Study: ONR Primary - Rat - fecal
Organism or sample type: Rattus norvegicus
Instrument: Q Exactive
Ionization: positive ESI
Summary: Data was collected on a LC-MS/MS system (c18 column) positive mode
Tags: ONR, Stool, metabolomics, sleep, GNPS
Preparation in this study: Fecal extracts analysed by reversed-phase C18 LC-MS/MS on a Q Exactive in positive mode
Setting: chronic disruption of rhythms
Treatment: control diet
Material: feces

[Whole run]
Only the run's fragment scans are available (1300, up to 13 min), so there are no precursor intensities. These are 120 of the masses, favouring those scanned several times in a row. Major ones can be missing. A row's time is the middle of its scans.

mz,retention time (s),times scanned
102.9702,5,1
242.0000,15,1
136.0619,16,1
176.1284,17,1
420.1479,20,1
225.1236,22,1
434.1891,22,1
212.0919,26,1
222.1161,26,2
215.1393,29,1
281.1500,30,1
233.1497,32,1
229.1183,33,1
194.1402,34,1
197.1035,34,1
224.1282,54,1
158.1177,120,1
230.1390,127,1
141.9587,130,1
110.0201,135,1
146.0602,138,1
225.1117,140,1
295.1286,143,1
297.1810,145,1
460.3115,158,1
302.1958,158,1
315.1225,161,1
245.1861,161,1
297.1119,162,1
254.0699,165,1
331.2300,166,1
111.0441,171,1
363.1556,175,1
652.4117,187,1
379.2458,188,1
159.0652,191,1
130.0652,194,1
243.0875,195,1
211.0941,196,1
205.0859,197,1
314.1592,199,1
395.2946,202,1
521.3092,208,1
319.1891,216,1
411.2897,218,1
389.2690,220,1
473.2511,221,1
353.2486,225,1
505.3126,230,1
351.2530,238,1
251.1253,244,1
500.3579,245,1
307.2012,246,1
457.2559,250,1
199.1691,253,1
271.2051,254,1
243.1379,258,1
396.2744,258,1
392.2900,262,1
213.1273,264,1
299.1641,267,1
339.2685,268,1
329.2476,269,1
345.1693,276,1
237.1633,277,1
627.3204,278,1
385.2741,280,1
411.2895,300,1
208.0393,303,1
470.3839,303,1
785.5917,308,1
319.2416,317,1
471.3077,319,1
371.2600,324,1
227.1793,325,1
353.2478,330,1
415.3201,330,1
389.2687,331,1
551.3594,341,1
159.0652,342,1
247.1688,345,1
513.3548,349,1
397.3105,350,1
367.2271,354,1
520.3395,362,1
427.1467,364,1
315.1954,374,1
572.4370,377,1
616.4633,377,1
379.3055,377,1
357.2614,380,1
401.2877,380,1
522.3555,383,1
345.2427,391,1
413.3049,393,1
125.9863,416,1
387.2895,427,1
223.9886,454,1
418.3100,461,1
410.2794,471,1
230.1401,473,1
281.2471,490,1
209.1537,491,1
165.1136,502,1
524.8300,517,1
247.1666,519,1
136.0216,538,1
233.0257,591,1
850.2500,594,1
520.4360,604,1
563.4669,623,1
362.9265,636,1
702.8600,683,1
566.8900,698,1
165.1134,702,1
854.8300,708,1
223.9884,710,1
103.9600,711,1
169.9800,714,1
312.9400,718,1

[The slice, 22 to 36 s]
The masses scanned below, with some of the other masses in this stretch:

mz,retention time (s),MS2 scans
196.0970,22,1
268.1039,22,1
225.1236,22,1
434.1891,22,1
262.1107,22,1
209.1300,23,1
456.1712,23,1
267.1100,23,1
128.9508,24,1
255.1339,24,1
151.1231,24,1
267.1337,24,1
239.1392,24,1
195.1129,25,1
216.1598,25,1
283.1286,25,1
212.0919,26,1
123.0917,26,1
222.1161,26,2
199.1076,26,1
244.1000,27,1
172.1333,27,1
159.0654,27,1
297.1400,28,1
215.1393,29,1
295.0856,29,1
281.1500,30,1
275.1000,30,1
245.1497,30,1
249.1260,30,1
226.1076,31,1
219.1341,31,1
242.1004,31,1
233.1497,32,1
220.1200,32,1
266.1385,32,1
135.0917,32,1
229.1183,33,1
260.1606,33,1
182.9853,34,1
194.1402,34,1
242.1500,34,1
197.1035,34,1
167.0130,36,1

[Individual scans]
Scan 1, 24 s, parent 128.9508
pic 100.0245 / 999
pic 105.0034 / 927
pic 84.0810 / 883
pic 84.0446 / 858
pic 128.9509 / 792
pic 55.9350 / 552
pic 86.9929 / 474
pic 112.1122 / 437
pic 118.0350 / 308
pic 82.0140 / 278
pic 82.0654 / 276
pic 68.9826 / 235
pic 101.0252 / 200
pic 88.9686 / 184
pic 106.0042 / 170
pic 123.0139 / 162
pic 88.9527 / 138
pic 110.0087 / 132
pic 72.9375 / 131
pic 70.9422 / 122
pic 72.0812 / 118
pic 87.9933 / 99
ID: No confident match or formula.

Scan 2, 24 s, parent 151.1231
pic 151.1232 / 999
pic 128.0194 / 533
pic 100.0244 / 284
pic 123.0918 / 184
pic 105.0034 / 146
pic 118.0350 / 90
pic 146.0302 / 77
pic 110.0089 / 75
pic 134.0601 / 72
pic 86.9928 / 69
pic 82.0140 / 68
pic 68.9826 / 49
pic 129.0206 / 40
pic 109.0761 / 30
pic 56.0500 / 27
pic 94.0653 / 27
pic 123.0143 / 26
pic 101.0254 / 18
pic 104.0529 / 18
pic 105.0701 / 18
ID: Ion formula C9H15N2+; adduct and structure open. A better scan would help confirm this.

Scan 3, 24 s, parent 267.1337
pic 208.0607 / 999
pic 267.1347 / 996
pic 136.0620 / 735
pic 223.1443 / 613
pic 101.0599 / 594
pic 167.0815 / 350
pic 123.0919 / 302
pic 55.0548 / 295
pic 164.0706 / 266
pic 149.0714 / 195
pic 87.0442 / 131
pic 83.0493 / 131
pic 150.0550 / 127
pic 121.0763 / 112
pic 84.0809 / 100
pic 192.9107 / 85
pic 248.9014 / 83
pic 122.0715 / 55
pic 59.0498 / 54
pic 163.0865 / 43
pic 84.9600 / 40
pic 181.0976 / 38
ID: Tentative composition C13H19N2O4+. Another ion of the same compound would help confirm this. (p = 0.87).
Peak formulas, by exact mass:
  m/z 55.0548 C4H7+
  m/z 59.0498 C3H7O+
  m/z 83.0493 C5H7O+
  m/z 84.0809 C5H10N+
  m/z 87.0442 C4H7O2+
  m/z 101.0599 C5H9O2+
  m/z 121.0763 C7H9N2+
  m/z 123.0919 C7H11N2+
  m/z 149.0714 C8H9N2O+
  m/z 150.0550 C8H8NO2+
  m/z 163.0865 C9H11N2O+
  m/z 164.0706 C9H10NO2+
  m/z 167.0815 C8H11N2O2+
  m/z 208.0607 C10H10NO4+ (loss of C3H9N)
  m/z 223.1443 C12H19N2O2+ (loss of CO2)
  m/z 267.1347 precursor

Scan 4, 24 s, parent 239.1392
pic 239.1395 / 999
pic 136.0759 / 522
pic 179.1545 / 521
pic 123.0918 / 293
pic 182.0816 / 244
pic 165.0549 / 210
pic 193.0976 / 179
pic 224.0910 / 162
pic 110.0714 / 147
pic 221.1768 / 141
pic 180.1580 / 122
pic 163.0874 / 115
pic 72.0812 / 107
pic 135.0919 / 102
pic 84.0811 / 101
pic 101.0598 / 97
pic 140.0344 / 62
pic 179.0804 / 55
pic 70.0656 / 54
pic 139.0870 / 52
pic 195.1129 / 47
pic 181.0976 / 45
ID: Likely formula C12H18N2O3 ([M+H]+, ion C12H19N2O3+). (p = 0.83).
Peak formulas, by exact mass:
  m/z 70.0656 C4H8N+
  m/z 72.0812 C4H10N+
  m/z 84.0811 C5H10N+
  m/z 101.0598 C5H9O2+
  m/z 123.0918 C7H11N2+
  m/z 135.0919 C8H11N2+
  m/z 136.0759 C8H10NO+
  m/z 139.0870 C7H11N2O+
  m/z 140.0344 C6H6NO3+ (loss of C6H13N)
  m/z 163.0874 C9H11N2O+ (loss of C3H8O2)
  m/z 165.0549 C9H9O3+ (loss of C3H10N2)
  m/z 181.0976 C9H13N2O2+ (loss of C3H6O)
  m/z 182.0816 C9H12NO3+ (loss of C3H7N)
  m/z 193.0976 C10H13N2O2+ (loss of C2H6O)
  m/z 195.1129 C10H15N2O2+ (loss of C2H4O)
  m/z 239.1395 precursor
Possible structures for C12H18N2O3 [M+H]+ (probability):
  0.37 NCCCNC(Cc1ccc(O)cc1)C(=O)O
  0.63 something else

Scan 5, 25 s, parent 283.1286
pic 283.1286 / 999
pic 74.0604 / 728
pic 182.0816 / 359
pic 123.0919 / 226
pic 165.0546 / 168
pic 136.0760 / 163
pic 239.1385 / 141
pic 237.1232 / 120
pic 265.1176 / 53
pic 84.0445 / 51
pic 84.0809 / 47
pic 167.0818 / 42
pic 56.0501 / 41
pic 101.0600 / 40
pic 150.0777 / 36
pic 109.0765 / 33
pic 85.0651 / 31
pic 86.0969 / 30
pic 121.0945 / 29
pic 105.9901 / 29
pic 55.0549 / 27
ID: [M+H]+ of C13H18N2O5; probably Thr-Tyr, CC(O)C(N)C(=O)NC(Cc1ccc(O)cc1)C(=O)O or a near isomer. (p = 0.74). Class: Carboxylic acids and derivatives.
Peak formulas, by exact mass:
  m/z 56.0501 C3H6N+
  m/z 74.0604 C3H8NO+
  m/z 84.0445 C4H6NO+
  m/z 84.0809 C5H10N+
  m/z 85.0651 C5H9O+
  m/z 86.0969 C5H12N+
  m/z 101.0600 C5H9O2+
  m/z 109.0765 C6H9N2+
  m/z 123.0919 C7H11N2+
  m/z 136.0760 C8H10NO+
  m/z 165.0546 C9H9O3+
  m/z 167.0818 C8H11N2O2+
  m/z 182.0816 C9H12NO3+
  m/z 237.1232 C12H17N2O3+ (loss of CH2O2)
  m/z 239.1385 C12H19N2O3+ (loss of CO2)
  m/z 265.1176 C13H17N2O4+ (loss of H2O)
  m/z 283.1286 precursor

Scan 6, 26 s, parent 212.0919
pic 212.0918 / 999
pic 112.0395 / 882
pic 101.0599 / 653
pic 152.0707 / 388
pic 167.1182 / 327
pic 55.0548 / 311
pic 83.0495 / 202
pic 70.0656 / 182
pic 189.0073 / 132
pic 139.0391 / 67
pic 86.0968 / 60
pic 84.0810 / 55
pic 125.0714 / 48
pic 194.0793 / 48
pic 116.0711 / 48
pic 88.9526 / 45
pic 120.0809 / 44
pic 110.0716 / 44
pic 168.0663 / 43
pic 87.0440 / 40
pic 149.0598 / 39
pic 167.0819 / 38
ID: Likely formula C10H13NO4 ([M+H]+, ion C10H14NO4+). (p = 0.82).
Peak formulas, by exact mass:
  m/z 55.0548 C4H7+
  m/z 70.0656 C4H8N+
  m/z 83.0495 C5H7O+
  m/z 84.0810 C5H10N+
  m/z 87.0440 C4H7O2+
  m/z 101.0599 C5H9O2+
  m/z 112.0395 C5H6NO2+
  m/z 116.0711 C5H10NO2+ (loss of C5H4O2)
  m/z 120.0809 C8H10N+ (loss of C2H4O4)
  m/z 139.0391 C7H7O3+ (loss of C3H7NO)
  m/z 149.0598 C9H9O2+ (loss of CH5NO2)
  m/z 152.0707 C8H10NO2+ (loss of C2H4O2)
  m/z 168.0663 C8H10NO3+ (loss of C2H4O)
  m/z 212.0918 precursor

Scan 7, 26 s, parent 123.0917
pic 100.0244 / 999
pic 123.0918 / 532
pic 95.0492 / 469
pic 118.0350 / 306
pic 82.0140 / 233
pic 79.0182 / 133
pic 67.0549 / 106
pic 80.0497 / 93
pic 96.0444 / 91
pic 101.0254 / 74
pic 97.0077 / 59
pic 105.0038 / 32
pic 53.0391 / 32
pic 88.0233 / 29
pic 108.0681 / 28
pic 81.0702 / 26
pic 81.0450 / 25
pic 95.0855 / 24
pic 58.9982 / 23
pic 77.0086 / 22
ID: Tentative composition C7H11N2+. A better scan would help confirm this. Some main peaks are unassigned, so the spectrum may be mixed.

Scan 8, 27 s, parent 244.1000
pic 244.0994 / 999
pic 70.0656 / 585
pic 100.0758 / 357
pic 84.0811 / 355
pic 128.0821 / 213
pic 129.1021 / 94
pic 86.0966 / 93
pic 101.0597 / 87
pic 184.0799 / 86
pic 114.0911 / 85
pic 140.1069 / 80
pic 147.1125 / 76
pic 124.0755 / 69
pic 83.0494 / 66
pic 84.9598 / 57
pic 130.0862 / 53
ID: Tentative composition C11H18NO3S+. Another ion of the same compound would help confirm this. (p = 0.74).
Peak formulas, by exact mass:
  m/z 70.0656 C4H8N+
  m/z 83.0494 C5H7O+
  m/z 84.0811 C5H10N+
  m/z 86.0966 C5H12N+
  m/z 100.0758 C5H10NO+
  m/z 101.0597 C5H9O2+
  m/z 114.0911 C6H12NO+
  m/z 124.0755 C7H10NO+
  m/z 140.1069 C8H14NO+
  m/z 184.0799 C9H14NOS+ (loss of C2H4O2)
  m/z 244.0994 precursor

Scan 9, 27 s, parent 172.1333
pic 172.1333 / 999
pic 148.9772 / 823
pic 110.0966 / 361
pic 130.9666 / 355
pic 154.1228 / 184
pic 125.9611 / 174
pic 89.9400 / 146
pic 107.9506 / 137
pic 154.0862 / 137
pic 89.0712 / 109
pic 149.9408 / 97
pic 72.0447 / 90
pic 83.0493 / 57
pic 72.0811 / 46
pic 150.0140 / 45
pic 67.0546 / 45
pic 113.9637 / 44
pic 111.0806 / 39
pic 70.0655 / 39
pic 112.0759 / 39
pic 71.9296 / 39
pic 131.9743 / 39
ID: Likely formula C9H17NO2 ([M+H]+, ion C9H18NO2+). Some main peaks are unassigned, so the spectrum may be mixed.

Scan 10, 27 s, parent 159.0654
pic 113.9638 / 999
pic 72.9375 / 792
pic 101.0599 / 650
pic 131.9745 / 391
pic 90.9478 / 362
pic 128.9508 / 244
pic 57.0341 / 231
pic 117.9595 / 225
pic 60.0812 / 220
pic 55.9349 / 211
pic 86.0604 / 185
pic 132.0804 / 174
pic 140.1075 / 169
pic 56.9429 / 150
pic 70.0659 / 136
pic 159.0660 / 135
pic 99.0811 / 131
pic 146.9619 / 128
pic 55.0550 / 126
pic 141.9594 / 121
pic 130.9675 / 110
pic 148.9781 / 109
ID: By mass alone: 101.0599 C5H9O2+, 99.0811 C6H11O+, 86.0604 C4H8NO+, 57.0341 C3H5O+, 55.0550 C4H7+.

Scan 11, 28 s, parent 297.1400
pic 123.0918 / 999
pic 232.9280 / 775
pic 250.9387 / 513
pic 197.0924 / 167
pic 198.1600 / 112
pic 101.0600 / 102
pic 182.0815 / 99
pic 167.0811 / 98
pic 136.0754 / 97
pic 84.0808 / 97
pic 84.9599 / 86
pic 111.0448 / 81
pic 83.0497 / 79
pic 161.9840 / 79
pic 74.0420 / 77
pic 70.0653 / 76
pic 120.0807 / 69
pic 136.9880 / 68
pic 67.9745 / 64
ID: By mass alone: 123.0918 C7H11N2+, 120.0807 C8H10N+, 84.0808 C5H10N+, 83.0497 C5H7O+, 70.0653 C4H8N+.

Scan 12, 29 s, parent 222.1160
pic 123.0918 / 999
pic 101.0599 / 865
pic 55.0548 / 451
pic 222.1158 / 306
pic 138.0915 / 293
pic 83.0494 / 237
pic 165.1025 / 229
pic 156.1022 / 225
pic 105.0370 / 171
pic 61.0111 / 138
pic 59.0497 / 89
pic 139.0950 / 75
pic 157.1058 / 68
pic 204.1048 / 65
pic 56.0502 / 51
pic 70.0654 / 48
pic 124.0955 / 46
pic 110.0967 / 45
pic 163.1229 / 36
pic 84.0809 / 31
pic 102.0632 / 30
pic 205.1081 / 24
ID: Likely formula C9H19NO3S ([M+H]+, ion C9H20NO3S+). A better scan would help confirm this. (p = 0.90).
Peak formulas, by exact mass:
  m/z 55.0548 C4H7+
  m/z 56.0502 C3H6N+
  m/z 59.0497 C3H7O+
  m/z 61.0111 C2H5S+
  m/z 70.0654 C4H8N+
  m/z 83.0494 C5H7O+
  m/z 101.0599 C5H9O2+
  m/z 105.0370 C4H9OS+
  m/z 110.0967 C7H12N+
  m/z 138.0915 C8H12NO+
  m/z 156.1022 C8H14NO2+
  m/z 204.1048 C9H18NO2S+ (loss of H2O)
  m/z 222.1158 precursor

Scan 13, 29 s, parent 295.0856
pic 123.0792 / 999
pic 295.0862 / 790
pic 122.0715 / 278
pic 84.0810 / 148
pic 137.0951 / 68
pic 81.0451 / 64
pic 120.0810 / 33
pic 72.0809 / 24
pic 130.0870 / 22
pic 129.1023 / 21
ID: Likely formula C12H14N4O3S ([M+H]+, ion C12H15N4O3S+). (p = 0.72).
Peak formulas, by exact mass:
  m/z 81.0451 C4H5N2+
  m/z 84.0810 C5H10N+
  m/z 122.0715 C6H8N3+
  m/z 123.0792 C6H9N3+•
  m/z 295.0862 precursor
Possible structures for C12H14N4O3S [M+H]+ (probability):
  0.13 Cc1ncc(Cn2c(C)c(CC(=O)O)sc2=O)c(N)n1 (in silico)
  0.87 something else

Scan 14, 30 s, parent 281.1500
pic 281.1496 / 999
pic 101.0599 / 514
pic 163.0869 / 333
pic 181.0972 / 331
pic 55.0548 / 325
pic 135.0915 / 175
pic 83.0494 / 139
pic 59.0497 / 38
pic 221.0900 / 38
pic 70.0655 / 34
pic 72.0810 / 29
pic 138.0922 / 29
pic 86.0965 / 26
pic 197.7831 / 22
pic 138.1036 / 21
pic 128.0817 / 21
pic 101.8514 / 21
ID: Tentative composition C14H21N2O4+. Another ion of the same compound would help confirm this. (p = 0.88).
Peak formulas, by exact mass:
  m/z 55.0548 C4H7+
  m/z 59.0497 C3H7O+
  m/z 70.0655 C4H8N+
  m/z 72.0810 C4H10N+
  m/z 83.0494 C5H7O+
  m/z 86.0965 C5H12N+
  m/z 101.0599 C5H9O2+
  m/z 135.0915 C8H11N2+
  m/z 138.0922 C8H12NO+
  m/z 163.0869 C9H11N2O+
  m/z 181.0972 C9H13N2O2+
  m/z 281.1496 precursor

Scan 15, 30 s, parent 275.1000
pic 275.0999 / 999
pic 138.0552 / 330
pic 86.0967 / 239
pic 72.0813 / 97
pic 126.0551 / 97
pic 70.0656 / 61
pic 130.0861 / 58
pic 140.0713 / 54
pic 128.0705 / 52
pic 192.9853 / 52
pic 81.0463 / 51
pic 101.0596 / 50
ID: Tentative composition C12H16N2NaO4+. A better scan would help confirm this. (p = 0.69).
Peak formulas, by exact mass:
  m/z 70.0656 C4H8N+
  m/z 72.0813 C4H10N+
  m/z 86.0967 C5H12N+
  m/z 101.0596 C5H9O2+
  m/z 126.0551 C6H8NO2+
  m/z 128.0705 C6H10NO2+
  m/z 130.0861 C6H12NO2+
  m/z 138.0552 C7H8NO2+
  m/z 140.0713 C7H10NO2+
  m/z 275.0999 precursor

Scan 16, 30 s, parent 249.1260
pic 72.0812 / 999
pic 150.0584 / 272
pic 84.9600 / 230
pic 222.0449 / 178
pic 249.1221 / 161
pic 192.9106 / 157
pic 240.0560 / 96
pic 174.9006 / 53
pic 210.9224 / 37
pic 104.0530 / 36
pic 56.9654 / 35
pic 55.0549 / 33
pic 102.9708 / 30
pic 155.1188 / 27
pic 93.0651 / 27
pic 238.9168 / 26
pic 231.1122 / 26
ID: [M+H]+ of C10H20N2O3S; a weak lead is CSCCC(NC(=O)C(N)C(C)C)C(=O)O or something close to it. (p = 0.67). Class: Carboxylic acids and derivatives.
Peak formulas, by exact mass:
  m/z 72.0812 C4H10N+
  m/z 150.0584 C5H12NO2S+ (loss of C5H9NO)
Possible structures for C10H20N2O3S [M+H]+ (probability):
  0.49 CSCCC(NC(=O)C(N)C(C)C)C(=O)O
  0.51 something else

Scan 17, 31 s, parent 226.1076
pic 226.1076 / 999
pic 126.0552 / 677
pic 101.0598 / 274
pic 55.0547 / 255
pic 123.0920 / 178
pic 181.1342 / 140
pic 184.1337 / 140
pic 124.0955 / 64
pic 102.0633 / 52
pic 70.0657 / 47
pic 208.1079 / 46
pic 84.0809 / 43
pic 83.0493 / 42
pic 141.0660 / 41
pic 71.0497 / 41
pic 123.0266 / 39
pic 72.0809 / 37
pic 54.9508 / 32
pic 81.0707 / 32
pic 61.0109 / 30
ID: Likely formula C11H15NO4 ([M+H]+, ion C11H16NO4+). (p = 0.88).
Peak formulas, by exact mass:
  m/z 55.0547 C4H7+
  m/z 70.0657 C4H8N+
  m/z 71.0497 C4H7O+
  m/z 72.0809 C4H10N+
  m/z 81.0707 C6H9+
  m/z 83.0493 C5H7O+
  m/z 84.0809 C5H10N+
  m/z 101.0598 C5H9O2+
  m/z 126.0552 C6H8NO2+
  m/z 226.1076 precursor
Possible structures for C11H15NO4 [M+H]+ (probability):
  0.09 5-(3-hydroxy-2-methyl-4-oxo-1-pyridinyl)pentanoic acid, Cc1c(O)c(=O)ccn1CCCCC(=O)O
  0.05 Cc1cc(O)cc(=O)n1CCCCC(=O)O (in silico)
  0.86 something else

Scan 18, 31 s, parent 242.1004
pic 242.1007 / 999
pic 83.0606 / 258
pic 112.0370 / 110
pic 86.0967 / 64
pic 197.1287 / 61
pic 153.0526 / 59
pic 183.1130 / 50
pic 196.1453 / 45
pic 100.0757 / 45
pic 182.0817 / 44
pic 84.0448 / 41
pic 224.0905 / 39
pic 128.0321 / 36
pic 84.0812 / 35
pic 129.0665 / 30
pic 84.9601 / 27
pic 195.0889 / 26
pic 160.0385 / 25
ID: [M+Na]+ of C9H17NO5, probably pantothenic acid, CC(C)(CO)C(O)C(=O)NCCC(=O)O.

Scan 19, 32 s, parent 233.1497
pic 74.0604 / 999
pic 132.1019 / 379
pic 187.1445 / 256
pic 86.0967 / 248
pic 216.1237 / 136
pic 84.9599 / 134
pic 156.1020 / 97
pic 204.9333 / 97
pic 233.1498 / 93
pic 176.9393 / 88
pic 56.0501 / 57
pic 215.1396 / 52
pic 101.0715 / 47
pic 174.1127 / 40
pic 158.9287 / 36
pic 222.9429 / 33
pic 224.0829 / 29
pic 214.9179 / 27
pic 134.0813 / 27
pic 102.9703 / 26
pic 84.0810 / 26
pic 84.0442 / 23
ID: Likely formula C10H20N2O4 ([M+H]+, ion C10H21N2O4+). (p = 0.95). Class: Carboxylic acids and derivatives.
Peak formulas, by exact mass:
  m/z 56.0501 C3H6N+
  m/z 74.0604 C3H8NO+
  m/z 86.0967 C5H12N+
  m/z 101.0715 C4H9N2O+
  m/z 132.1019 C6H14NO2+
  m/z 156.1020 C8H14NO2+ (loss of C2H7NO2)
  m/z 174.1127 C8H16NO3+ (loss of C2H5NO)
  m/z 187.1445 C9H19N2O2+ (loss of CH2O2)
  m/z 215.1396 C10H19N2O3+ (loss of H2O)
  m/z 216.1237 C10H18NO4+ (loss of NH3)
  m/z 233.1498 precursor

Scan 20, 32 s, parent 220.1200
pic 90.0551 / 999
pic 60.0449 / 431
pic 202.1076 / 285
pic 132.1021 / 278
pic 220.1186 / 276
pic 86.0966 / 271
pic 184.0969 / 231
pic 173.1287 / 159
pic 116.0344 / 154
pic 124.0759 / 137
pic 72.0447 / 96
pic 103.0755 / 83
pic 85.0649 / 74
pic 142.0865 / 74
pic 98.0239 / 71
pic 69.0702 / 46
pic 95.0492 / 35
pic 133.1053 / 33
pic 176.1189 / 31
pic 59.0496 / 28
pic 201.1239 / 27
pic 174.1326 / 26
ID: By mass alone: 142.0865 C7H12NO2+, 132.1021 C6H14NO2+, 116.0344 C4H6NO3+, 103.0755 C5H11O2+, 90.0551 C3H8NO2+, 86.0966 C5H12N+, 85.0649 C5H9O+, 72.0447 C3H6NO+, 60.0449 C2H6NO+.

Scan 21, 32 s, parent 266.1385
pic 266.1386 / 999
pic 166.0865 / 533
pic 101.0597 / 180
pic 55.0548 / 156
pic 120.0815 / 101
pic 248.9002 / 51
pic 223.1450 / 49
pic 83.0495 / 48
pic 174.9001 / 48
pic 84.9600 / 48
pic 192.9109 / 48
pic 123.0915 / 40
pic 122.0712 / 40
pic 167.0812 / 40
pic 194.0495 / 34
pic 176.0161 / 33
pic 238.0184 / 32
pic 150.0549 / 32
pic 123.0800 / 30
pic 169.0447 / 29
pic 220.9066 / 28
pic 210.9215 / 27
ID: Tentative composition C14H20NO4+. A better scan would help confirm this. (p = 0.81).
Peak formulas, by exact mass:
  m/z 55.0548 C4H7+
  m/z 83.0495 C5H7O+
  m/z 101.0597 C5H9O2+
  m/z 120.0815 C8H10N+
  m/z 123.0800 C8H11O+
  m/z 150.0549 C8H8NO2+
  m/z 166.0865 C9H12NO2+
  m/z 266.1386 precursor

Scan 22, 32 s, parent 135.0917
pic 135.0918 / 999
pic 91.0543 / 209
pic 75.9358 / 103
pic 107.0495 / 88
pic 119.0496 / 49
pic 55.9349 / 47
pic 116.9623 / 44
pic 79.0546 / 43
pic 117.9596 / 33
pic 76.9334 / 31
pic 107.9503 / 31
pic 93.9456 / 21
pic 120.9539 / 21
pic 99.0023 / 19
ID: Ion formula C8H11N2+; adduct and structure open.

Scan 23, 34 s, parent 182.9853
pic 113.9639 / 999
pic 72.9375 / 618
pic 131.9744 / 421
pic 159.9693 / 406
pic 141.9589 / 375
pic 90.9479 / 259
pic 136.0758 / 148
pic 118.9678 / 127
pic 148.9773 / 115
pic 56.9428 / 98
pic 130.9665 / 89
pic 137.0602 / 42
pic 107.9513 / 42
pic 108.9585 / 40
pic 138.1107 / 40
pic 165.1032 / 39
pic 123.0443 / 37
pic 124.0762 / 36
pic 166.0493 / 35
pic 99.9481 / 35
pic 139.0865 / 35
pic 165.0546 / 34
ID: Likely inorganic or metal-containing ion. (p = 0.80)

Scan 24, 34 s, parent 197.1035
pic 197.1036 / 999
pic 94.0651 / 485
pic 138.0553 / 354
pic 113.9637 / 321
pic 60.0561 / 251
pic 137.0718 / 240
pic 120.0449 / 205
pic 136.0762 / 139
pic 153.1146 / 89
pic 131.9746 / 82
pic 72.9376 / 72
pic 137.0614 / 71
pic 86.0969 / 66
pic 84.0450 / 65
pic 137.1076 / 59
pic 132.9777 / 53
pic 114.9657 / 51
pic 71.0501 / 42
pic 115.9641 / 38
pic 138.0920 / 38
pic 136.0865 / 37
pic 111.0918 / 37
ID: Tentative composition C8H13N4O2+. (p = 0.75).
Peak formulas, by exact mass:
  m/z 71.0501 C4H7O+
  m/z 84.0450 C4H6NO+
  m/z 86.0969 C5H12N+
  m/z 94.0651 C6H8N+
  m/z 111.0918 C6H11N2+ (loss of C2H2N2O2)
  m/z 120.0449 C7H6NO+ (loss of CH7N3O)
  m/z 136.0865 C7H10N3+ (loss of CH3NO2)
  m/z 137.0718 C7H9N2O+ (loss of CH4N2O)
  m/z 138.0553 C7H8NO2+ (loss of CH5N3)
  m/z 153.1146 C7H13N4+ (loss of CO2)
  m/z 197.1036 precursor

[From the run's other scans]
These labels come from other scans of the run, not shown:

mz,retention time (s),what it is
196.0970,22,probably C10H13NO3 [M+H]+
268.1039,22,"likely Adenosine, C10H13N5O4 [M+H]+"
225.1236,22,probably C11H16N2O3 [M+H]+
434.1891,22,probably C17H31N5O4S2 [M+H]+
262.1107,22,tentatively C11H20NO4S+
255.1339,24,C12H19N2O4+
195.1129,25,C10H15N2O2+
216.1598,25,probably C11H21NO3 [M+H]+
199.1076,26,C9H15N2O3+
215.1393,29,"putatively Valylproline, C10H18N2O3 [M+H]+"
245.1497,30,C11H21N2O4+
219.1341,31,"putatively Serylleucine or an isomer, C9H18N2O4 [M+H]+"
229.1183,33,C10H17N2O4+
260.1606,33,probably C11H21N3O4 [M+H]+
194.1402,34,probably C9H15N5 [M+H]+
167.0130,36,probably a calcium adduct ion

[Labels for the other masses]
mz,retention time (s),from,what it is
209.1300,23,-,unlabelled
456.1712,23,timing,probably [M+Na]+ of the molecule that gives 434.1891 (C17H31N5O4S2)
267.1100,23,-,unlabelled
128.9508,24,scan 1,unlabelled
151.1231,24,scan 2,probably C9H15N2+
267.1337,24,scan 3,tentatively C13H19N2O4+
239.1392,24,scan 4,probably C12H18N2O3 [M+H]+
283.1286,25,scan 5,"likely Thr-Tyr or an isomer, C13H18N2O5 [M+H]+"
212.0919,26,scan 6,probably C10H13NO4 [M+H]+
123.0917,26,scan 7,tentatively C7H11N2+ (the spectrum may be mixed)
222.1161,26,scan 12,probably C9H19NO3S [M+H]+
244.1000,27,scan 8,tentatively C11H18NO3S+
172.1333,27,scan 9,probably C9H17NO2 [M+H]+ (the spectrum may be mixed)
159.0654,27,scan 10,unlabelled
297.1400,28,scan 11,unlabelled
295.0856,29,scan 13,probably C12H14N4O3S [M+H]+
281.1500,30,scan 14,tentatively C14H21N2O4+
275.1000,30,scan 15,tentatively C12H16N2NaO4+
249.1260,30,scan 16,"tentatively CSCCC(NC(=O)C(N)C(C)C)C(=O)O or an isomer, C10H20N2O3S [M+H]+"
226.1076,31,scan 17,probably C11H15NO4 [M+H]+
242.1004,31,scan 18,"likely pantothenic acid, C9H17NO5 [M+Na]+"
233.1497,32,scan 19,probably C10H20N2O4 [M+H]+
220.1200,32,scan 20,unlabelled
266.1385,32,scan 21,tentatively C14H20NO4+
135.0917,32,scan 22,probably C8H11N2+
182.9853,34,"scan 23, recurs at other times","probably an inorganic or metal-containing ion (perhaps background, or a peak's tail)"
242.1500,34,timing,probably [M+H-H2O]+ of the molecule that gives 260.1606 (C11H21N3O4)
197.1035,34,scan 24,tentatively C8H13N4O2+

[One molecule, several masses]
- At 22 s, 2 masses probably come from one molecule, C17H31N5O4S2: 434.1891 [M+H]+ and 456.1712 [M+Na]+.
- At 33 s, 2 masses probably come from one molecule, C11H21N3O4: 260.1606 [M+H]+ and 242.1500 [M+H-H2O]+.